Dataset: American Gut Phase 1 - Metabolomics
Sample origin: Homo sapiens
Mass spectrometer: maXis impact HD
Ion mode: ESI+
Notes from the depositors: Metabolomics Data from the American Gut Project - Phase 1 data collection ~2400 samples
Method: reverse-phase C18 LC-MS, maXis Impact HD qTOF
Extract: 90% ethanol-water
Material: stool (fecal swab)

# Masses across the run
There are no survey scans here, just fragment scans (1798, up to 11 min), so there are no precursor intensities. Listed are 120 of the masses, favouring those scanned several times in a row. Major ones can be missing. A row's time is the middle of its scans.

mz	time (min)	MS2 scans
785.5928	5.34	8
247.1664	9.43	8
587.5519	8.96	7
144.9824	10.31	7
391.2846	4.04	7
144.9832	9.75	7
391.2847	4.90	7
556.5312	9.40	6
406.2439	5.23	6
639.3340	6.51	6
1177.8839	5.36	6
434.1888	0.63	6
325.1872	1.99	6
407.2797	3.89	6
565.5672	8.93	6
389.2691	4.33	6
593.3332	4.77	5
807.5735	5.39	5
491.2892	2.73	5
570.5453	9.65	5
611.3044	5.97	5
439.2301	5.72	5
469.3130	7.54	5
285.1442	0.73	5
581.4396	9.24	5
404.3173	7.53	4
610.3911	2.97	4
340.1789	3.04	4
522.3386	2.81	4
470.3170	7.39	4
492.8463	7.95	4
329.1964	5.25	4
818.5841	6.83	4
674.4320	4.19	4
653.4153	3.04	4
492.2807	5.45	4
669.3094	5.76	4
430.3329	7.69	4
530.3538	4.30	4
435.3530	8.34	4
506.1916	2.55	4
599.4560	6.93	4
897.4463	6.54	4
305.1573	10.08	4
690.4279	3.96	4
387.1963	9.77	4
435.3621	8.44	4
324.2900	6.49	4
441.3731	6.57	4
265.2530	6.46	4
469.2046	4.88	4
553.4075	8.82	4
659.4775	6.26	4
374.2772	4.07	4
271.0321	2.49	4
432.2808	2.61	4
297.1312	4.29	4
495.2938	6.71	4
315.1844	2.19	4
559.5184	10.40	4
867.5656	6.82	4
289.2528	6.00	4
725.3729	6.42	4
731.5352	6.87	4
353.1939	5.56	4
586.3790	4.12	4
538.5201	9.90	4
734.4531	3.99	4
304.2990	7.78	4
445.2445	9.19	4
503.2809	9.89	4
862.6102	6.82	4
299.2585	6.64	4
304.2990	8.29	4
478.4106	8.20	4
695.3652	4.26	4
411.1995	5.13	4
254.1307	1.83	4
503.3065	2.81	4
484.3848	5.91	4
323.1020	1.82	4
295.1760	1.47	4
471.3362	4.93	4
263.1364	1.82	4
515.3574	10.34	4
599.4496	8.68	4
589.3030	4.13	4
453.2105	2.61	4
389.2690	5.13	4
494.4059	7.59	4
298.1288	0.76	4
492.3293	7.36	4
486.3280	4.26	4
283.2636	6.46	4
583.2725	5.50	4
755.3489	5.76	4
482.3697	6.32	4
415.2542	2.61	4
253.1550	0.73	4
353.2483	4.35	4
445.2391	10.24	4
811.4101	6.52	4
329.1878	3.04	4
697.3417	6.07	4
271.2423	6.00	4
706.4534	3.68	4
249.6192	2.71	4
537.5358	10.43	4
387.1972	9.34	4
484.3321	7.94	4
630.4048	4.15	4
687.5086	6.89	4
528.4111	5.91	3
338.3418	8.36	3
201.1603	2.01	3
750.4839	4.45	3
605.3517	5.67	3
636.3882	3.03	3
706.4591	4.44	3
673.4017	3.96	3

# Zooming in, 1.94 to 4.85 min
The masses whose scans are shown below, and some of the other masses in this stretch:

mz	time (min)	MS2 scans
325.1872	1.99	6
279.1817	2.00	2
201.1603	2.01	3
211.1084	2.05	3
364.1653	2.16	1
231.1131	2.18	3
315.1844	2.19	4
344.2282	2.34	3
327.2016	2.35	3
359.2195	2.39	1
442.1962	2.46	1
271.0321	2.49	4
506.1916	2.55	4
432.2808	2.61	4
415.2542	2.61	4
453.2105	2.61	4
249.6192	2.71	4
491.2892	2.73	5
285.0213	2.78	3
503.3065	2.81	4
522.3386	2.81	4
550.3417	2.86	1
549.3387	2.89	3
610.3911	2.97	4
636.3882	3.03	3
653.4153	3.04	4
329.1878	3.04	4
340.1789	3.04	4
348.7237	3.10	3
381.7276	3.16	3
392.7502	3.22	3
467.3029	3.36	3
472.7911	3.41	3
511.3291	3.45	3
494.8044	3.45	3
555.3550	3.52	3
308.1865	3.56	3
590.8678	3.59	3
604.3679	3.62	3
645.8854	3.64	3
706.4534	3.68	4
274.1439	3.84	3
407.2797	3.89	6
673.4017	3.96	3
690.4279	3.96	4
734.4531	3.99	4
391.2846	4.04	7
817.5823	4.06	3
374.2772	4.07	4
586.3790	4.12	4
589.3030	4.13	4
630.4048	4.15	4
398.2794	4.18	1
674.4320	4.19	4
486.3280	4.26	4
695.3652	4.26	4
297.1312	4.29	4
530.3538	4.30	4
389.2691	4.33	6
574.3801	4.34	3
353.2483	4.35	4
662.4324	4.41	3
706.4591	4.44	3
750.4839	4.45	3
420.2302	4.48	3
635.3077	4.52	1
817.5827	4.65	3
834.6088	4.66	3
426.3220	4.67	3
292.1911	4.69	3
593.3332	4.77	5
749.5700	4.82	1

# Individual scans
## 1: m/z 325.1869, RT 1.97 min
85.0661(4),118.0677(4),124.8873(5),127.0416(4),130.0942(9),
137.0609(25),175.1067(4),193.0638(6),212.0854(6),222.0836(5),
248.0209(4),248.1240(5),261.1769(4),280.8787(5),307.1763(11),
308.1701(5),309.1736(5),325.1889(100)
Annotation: Precursor loses H2O to 307.1763.

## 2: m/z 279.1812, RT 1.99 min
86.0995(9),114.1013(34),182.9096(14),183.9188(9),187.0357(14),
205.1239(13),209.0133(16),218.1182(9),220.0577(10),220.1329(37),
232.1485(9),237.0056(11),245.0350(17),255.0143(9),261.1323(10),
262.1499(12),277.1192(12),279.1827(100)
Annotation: Unassigned.

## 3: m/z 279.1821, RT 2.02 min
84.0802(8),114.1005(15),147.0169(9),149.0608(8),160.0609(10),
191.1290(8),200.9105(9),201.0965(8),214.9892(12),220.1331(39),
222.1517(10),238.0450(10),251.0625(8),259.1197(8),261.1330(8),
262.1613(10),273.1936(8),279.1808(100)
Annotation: Small ions: 84.0802 C5H10N+. Often a marker: 84.0802 (lysine or pipecolate immonium); isomers are possible.

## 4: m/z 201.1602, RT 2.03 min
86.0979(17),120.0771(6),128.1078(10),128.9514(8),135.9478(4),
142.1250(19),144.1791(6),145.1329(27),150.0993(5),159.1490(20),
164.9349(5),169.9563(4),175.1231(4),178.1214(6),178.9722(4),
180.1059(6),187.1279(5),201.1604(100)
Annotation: C10H21N2O2+; most likely C10H20N2O2 as [M+H]+. No structure assigned.

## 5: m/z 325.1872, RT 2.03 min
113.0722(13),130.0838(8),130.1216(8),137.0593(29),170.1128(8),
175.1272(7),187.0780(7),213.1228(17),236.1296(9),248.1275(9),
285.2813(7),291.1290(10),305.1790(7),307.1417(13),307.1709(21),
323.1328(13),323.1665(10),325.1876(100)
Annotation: Best ion formula, uncertain: C15H25N4O4+. This ion alone may not settle the call.

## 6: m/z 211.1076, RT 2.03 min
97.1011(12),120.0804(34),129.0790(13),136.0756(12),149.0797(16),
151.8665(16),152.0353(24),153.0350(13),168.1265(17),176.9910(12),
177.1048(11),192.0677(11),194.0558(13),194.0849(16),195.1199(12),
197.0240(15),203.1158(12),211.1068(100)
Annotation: Best ion formula, uncertain: C10H15N2O3+.

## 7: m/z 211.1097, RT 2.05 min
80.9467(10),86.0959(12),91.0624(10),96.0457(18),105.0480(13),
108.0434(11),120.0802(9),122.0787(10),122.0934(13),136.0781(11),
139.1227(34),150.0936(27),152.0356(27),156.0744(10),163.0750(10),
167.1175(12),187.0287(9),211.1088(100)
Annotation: Precursor loses C3H9N to 152.0356, C2H5NO2 to 136.0781. Small ions: 86.0959 C5H12N+. Often a marker: 86.0959 (leucine or isoleucine immonium); isomers are possible.

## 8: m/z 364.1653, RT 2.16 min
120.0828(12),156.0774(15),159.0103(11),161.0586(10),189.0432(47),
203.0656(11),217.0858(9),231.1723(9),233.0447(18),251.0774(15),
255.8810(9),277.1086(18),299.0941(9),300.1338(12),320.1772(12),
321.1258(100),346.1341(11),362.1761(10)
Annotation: Best ion formula, uncertain: C21H22N3O3+. A better scan would help confirm this.

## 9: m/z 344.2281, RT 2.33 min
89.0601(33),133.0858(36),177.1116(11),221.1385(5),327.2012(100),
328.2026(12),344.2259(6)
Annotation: [M+NH4]+ of C14H30O8: heptaethylene glycol, OCCOCCOCCOCCOCCOCCOCCO. Likely class: Organooxygen compounds.
Chance of each structure for C14H30O8 [M+NH4]+: 0.97 heptaethylene glycol, OCCOCCOCCOCCOCCOCCOCCO; 0.03 something else
Peak formulas, by exact mass: 344.2259: C14H34NO8+ precursor; 327.2012: C14H31O8+ loss of NH3; 177.1116: C8H17O4+; 89.0601: C4H9O2+

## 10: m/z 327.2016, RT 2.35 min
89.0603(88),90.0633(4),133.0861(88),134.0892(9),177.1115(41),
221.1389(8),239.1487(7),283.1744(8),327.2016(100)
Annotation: Appears at about the same time as scan 9, and the two masses fit one molecule, C14H30O8, as [M+NH4]+ there and [M+H]+ here. So this ion is probably C14H31O8+.
Peak formulas, by exact mass: 327.2016: C14H31O8+ precursor; 283.1744: C12H27O7+ loss of C2H4O; 239.1487: C10H23O6+ loss of C4H8O2; 221.1389: C10H21O5+; 177.1115: C8H17O4+; 89.0603: C4H9O2+

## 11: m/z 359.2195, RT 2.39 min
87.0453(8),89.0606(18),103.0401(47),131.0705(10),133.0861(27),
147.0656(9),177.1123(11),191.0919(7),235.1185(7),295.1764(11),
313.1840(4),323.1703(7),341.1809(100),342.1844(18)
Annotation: Small ions: 131.0705 C6H11O3+.

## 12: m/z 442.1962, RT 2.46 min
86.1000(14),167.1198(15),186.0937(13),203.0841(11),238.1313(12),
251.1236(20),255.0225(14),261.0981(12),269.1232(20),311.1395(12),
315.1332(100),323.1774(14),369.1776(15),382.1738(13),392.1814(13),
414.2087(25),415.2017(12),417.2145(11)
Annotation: Precursor loses C2H4O2 to 382.1738.

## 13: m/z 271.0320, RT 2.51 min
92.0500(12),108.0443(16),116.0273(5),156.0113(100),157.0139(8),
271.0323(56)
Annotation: [M+H]+ of sulfamethizole (C9H10N4O2S2); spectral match. Cc1nnc(NS(=O)(=O)c2ccc(N)cc2)s1. (Benzenoids / Benzene and substituted derivatives).
Peak formulas, by exact mass: 271.0323: C9H11N4O2S2+ precursor; 156.0113: C6H6NO2S+; 116.0273: C3H6N3S+; 108.0443: C6H6NO+; 92.0500: C6H6N+

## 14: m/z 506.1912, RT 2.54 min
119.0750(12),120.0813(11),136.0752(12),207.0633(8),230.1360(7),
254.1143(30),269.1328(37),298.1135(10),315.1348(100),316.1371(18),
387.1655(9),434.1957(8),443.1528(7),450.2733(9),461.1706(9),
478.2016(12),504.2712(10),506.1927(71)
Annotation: C27H28N3O7+; most likely C27H27N3O7 as [M+H]+. No structure assigned. Likely class: Carboxylic acids and derivatives.
Chance of each structure for C27H27N3O7 [M+H]+: 0.14 NC1Cc2ccc(O)c(c2)Oc2ccc(cc2)CC(C(=O)O)NC(=O)C(Cc2ccc(O)cc2)NC1=O (in silico); 0.03 NC1Cc2ccc(cc2)Oc2cc(ccc2O)CC(C(=O)O)N=C(O)C(Cc2ccc(O)cc2)N=C1O (in silico); 0.83 something else
Peak formulas, by exact mass: 506.1927: C27H28N3O7+ precursor; 461.1706: C26H25N2O6+ loss of CH3NO; 434.1957: C26H28NO5+ loss of CN2O2; 315.1348: C17H19N2O4+; 136.0752: C8H10NO+; 120.0813: C8H10N+

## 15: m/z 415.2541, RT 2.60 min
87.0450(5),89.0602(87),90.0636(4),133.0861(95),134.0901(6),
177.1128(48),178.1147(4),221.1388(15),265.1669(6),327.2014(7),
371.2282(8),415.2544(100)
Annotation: C18H38O10, seen as [M+H]+. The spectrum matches Nonaethylene glycol, O(CCO)CCOCCOCCOCCOCCOCCOCCOCCO (MSI level 2). Compound class: Organic oxygen compounds / Organooxygen compounds.
Peak formulas, by exact mass: 415.2544: C18H39O10+ precursor; 371.2282: C16H35O9+ loss of C2H4O; 327.2014: C14H31O8+ loss of C4H8O2; 221.1388: C10H21O5+; 89.0602: C4H9O2+

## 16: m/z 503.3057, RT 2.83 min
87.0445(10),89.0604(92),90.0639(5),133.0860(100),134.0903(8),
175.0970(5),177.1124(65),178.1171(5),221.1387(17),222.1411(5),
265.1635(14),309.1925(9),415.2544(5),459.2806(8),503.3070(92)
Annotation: [M+H]+, C22H46O12, OCCOCCOCCOCCOCCOCCOCCOCCOCCOCCOCCO, undecaethylene glycol [level 2]. Belongs to Organic oxygen compounds / Organooxygen compounds.
Peak formulas, by exact mass: 503.3070: C22H47O12+ precursor; 459.2806: C20H43O11+ loss of C2H4O; 265.1635: C12H25O6+; 221.1387: C10H21O5+; 177.1124: C8H17O4+; 175.0970: C8H15O4+; 89.0604: C4H9O2+; 87.0445: C4H7O2+

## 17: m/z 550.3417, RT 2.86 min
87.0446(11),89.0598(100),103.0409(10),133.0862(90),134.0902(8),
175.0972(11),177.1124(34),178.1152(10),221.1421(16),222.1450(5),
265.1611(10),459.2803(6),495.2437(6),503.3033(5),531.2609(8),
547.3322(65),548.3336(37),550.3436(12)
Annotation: C23H52NO13+; most likely C23H48O13 as [M+NH4]+. No structure assigned. Likely class: Organooxygen compounds.
Chance of each structure for C23H48O13 [M+NH4]+: 0.06 OCCOCCOCCOCCOCCOCCOCCOCCOCCOCCOCCOCO (in silico); 0.05 OCCOCCOCCOCCOCCOCCOCCOCCOCCOCCOCC(O)CO (in silico); 0.89 something else
Peak formulas, by exact mass: 550.3436: C23H52NO13+ precursor; 503.3033: C22H47O12+ loss of CH5NO; 459.2803: C20H43O11+ loss of C3H9NO2; 177.1124: C8H17O4+; 89.0598: C4H9O2+; 87.0446: C4H7O2+

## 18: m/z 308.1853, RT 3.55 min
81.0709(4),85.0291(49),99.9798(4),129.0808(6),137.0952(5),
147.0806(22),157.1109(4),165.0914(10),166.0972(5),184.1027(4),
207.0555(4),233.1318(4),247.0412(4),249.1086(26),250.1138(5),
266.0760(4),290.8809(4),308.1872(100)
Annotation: Small ions: 165.0914 C10H13O2+, 85.0291 C4H5O2+.

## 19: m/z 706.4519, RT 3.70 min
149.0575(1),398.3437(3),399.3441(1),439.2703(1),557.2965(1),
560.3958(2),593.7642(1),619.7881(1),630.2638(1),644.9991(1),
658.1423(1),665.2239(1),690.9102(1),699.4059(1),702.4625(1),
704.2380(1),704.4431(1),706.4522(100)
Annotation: Best ion formula, uncertain: C39H64NO10+.

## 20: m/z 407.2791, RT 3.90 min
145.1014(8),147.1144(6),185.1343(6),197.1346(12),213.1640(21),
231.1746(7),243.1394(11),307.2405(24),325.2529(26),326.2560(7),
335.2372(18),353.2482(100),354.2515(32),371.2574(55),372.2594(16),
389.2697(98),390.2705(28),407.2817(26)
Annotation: Tentative: 3-alpha-7-beta-12-keto (C24H38O5, [M+H]+), CC(CCC(=O)O)C1CCC2C3C(O)CC4CC(O)CCC4(C)C3CC(=O)C12C, or a close isomer. (Steroids and steroid derivatives).
Peak formulas, by exact mass: 407.2817: C24H39O5+ precursor; 389.2697: C24H37O4+ loss of H2O; 371.2574: C24H35O3+ loss of 2 H2O; 353.2482: C24H33O2+ loss of 3 H2O; 335.2372: C24H31O+; 325.2529: C23H33O+; 307.2405: C23H31+; 231.1746: C16H23O+; 213.1640: C16H21+; 145.1014: C11H13+

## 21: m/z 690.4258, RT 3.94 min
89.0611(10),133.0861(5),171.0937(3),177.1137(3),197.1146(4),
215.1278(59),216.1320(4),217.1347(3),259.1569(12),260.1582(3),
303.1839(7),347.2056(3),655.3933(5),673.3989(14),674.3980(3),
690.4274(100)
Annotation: The ion is C31H64NO15+.
Peak formulas, by exact mass: 690.4274: C31H64NO15+ precursor; 673.3989: C31H61O15+ loss of NH3; 347.2056: C17H31O7+; 259.1569: C16H21NO2+•; 215.1278: C11H19O4+

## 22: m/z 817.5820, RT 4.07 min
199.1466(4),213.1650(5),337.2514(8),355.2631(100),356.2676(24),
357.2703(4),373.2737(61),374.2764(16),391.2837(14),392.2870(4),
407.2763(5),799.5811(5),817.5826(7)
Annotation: The ion is C48H81O10+. Likely class: Steroids and steroid derivatives.
Peak formulas, by exact mass: 817.5826: C48H81O10+ precursor; 407.2763: C24H39O5+; 391.2837: C24H39O4+; 373.2737: C24H37O3+; 355.2631: C24H35O2+; 337.2514: C24H33O+

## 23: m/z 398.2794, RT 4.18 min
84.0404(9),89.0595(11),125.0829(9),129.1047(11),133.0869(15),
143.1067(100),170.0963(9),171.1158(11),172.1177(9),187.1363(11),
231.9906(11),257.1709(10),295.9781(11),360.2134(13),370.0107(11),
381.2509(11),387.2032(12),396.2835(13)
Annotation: Precursor loses NH3 to 381.2509. Small ions: 171.1158 C13H15+, 170.0963 C12H12N+, 143.1067 C8H15O2+, 89.0595 C4H9O2+.

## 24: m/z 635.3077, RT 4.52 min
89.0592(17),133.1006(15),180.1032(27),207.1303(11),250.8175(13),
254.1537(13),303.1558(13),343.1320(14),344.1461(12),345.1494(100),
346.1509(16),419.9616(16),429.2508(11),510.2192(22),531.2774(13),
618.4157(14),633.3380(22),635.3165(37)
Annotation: Small ions: 89.0592 C4H9O2+. Often a marker: 89.0592 (polyethylene glycol unit); isomers are possible.

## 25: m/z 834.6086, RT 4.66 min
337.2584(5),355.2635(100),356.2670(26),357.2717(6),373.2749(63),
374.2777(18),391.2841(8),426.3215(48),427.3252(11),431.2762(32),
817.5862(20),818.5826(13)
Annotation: The ion is C48H84NO10+. Likely class: Steroids and steroid derivatives.
Peak formulas, by exact mass: 431.2762: C26H39O5+; 426.3215: C24H44NO5+; 391.2841: C24H39O4+; 355.2635: C24H35O2+; 337.2584: C17H37O6+

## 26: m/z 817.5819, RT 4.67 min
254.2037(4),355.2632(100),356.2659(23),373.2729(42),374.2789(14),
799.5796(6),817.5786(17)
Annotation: The ion is C48H81O10+. Likely class: Steroids and steroid derivatives.
Peak formulas, by exact mass: 817.5786: C48H81O10+ precursor; 373.2729: C24H37O3+; 355.2632: C24H35O2+

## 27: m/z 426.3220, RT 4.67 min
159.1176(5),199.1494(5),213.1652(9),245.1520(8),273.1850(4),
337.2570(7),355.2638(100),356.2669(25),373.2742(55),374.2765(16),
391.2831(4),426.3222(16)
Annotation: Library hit: cholic acid; C24H40O5; [M+NH4]+; CC(CCC(=O)O)C1CCC2C3C(O)CC4CC(O)CCC4(C)C3CC(O)C12C. Compound class: Lipids and lipid-like molecules > Steroids and steroid derivatives.
Peak formulas, by exact mass: 426.3222: C24H44NO5+ precursor; 391.2831: C24H39O4+ loss of H2O + NH3; 373.2742: C24H37O3+ loss of 2 H2O + NH3; 355.2638: C24H35O2+

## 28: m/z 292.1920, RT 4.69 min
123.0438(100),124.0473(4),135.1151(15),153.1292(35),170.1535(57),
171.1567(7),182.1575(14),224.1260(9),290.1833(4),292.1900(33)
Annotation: Best ion formula, uncertain: C17H26NO3+. A better scan would help confirm this.
Chance of each structure for C17H25NO3 [M+H]+: 0.12 N-[(3,4-dihydroxyphenyl)methyl]-8-methylnon-6-enamide, CC(C)C=CCCCCC(=O)NCc1ccc(O)c(O)c1; 0.88 something else
Peak formulas, by exact mass: 170.1535: C10H20NO+; 123.0438: C7H7O2+

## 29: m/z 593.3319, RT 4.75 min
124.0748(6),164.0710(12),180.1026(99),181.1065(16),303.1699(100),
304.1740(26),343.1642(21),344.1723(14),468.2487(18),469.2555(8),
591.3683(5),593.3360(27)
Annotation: C33H45N4O6+; most likely C33H44N4O6 as [M+H]+. No structure assigned. Likely class: Tetrapyrroles and derivatives.
Chance of each structure for C33H44N4O6 [M+H]+: 0.47 Urobilinogen, CCC1=C(C)C(Cc2[nH]c(Cc3[nH]c(CC4NC(=O)C(C)=C4CC)c(C)c3CCC(=O)O)c(CCC(=O)O)c2C)NC1=O; 0.14 CCC1=C(C)C(Cc2[nH]c(Cc3[nH]c(CC4NC(=O)C(CC)=C4C)c(C)c3CCC(=O)O)c(CCC(=O)O)c2C)NC1=O; 0.39 something else
Peak formulas, by exact mass: 593.3360: C33H45N4O6+ precursor; 468.2487: C26H34N3O5+; 344.1723: C19H24N2O4+•; 343.1642: C19H23N2O4+; 303.1699: C17H23N2O3+; 164.0710: C9H10NO2+; 124.0748: C7H10NO+

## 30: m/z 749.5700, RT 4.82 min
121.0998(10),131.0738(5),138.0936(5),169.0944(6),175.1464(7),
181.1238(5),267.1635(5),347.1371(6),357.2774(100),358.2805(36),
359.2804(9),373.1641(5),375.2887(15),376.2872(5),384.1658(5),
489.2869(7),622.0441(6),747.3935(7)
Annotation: The ion is C48H77O6+.
Peak formulas, by exact mass: 375.2887: C24H39O3+; 373.1641: C21H25O6+; 357.2774: C24H37O2+

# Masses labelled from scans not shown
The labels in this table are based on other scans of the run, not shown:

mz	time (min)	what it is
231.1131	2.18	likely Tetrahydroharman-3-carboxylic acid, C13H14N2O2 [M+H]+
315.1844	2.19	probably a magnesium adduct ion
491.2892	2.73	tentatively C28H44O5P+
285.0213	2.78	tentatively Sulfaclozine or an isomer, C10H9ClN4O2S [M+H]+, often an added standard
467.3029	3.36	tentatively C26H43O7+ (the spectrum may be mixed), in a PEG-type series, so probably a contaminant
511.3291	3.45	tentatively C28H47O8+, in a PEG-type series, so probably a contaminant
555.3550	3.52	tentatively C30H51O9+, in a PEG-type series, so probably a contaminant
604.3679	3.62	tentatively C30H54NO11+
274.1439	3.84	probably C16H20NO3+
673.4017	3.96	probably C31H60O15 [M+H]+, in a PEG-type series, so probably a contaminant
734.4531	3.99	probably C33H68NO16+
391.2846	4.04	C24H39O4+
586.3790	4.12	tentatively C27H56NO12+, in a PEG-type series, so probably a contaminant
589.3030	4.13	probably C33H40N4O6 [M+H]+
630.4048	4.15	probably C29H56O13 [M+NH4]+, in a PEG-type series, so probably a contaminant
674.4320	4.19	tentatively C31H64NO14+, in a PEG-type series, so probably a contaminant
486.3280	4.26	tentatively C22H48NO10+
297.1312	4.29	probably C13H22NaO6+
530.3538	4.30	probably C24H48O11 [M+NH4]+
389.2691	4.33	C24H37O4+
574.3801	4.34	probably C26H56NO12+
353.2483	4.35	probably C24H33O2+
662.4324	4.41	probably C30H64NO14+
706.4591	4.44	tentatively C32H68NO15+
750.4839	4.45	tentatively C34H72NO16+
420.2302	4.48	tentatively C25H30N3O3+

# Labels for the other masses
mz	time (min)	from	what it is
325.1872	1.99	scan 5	tentatively C15H25N4O4+
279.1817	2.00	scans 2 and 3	not assigned
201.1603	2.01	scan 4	probably C10H20N2O2 [M+H]+
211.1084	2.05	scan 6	tentatively C10H15N2O3+
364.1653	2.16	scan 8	tentatively C21H22N3O3+
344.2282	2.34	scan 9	heptaethylene glycol, C14H30O8 [M+NH4]+, usually a lab contaminant
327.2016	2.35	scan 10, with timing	probably [M+H]+ of the molecule that gives 344.2282 (heptaethylene glycol), usually a lab contaminant
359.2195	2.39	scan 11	not assigned
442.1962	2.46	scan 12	not assigned
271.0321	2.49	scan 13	putatively sulfamethizole, C9H10N4O2S2 [M+H]+, often an added standard
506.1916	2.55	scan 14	probably C27H27N3O7 [M+H]+
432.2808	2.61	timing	probably [M+NH4]+ of the molecule that gives 415.2542 (putatively Nonaethylene glycol), usually a lab contaminant
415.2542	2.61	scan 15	putatively Nonaethylene glycol, C18H38O10 [M+H]+, usually a lab contaminant
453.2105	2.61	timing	probably [M+K]+ of the molecule that gives 415.2542 (putatively Nonaethylene glycol), usually a lab contaminant
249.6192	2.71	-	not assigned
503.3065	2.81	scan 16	putatively undecaethylene glycol, C22H46O12 [M+H]+, usually a lab contaminant
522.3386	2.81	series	likely an ethoxylated polymer, one of a series 44.026 Da apart in neutral mass
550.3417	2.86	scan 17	probably C23H48O13 [M+NH4]+
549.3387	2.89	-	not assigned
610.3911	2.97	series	likely an ethoxylated polymer, one of a series 44.026 Da apart in neutral mass
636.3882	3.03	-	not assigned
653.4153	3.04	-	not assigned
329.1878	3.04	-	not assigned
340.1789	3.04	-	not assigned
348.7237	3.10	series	likely an ethoxylated polymer, one of a series 44.026 Da apart in neutral mass
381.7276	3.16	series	likely an ethoxylated polymer, one of a series 44.026 Da apart in neutral mass
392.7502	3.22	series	likely an ethoxylated polymer, one of a series 44.026 Da apart in neutral mass
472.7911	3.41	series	likely an ethoxylated polymer, one of a series 44.026 Da apart in neutral mass
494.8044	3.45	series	likely an ethoxylated polymer, one of a series 44.026 Da apart in neutral mass
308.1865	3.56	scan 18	not assigned
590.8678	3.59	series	likely an ethoxylated polymer, one of a series 44.026 Da apart in neutral mass
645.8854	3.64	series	likely an ethoxylated polymer, one of a series 44.026 Da apart in neutral mass
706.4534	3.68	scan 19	tentatively C39H64NO10+
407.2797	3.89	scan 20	tentatively 3-alpha-7-beta-12-keto or an isomer, C24H38O5 [M+H]+
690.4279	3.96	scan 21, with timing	probably [M+NH4]+ of the molecule that gives 673.4017 (C31H60O15), in a PEG-type series, so probably a contaminant
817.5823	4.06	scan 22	C48H81O10+
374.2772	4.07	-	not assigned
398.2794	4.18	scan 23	not assigned
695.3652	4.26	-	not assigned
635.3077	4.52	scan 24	not assigned
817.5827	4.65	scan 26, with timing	probably [2M+H]+ of the molecule that gives 426.3220 (putatively cholic acid)
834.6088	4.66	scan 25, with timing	probably [2M+NH4]+ of the molecule that gives 426.3220 (putatively cholic acid)
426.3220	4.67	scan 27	putatively cholic acid, C24H40O5 [M+NH4]+
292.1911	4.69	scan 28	tentatively C17H26NO3+
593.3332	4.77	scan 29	probably C33H44N4O6 [M+H]+
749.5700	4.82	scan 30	C48H77O6+

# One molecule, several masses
- At 2.34 min, 2 masses probably come from one molecule, heptaethylene glycol (C14H30O8), usually a lab contaminant: 344.2282 [M+NH4]+ and 327.2016 [M+H]+.
- At 2.61 min, 3 masses probably come from one molecule, putatively Nonaethylene glycol (C18H38O10), usually a lab contaminant: 415.2542 [M+H]+, 432.2808 [M+NH4]+ and 453.2105 [M+K]+.
- At 3.96 min, 2 masses probably come from one molecule, C31H60O15, in a PEG-type series, so probably a contaminant: 673.4017 [M+H]+ and 690.4279 [M+NH4]+.
- At 4.67 min, 3 masses probably come from one molecule, putatively cholic acid (C24H40O5): 426.3220 [M+NH4]+, 817.5827 [2M+H]+ and 834.6088 [2M+NH4]+.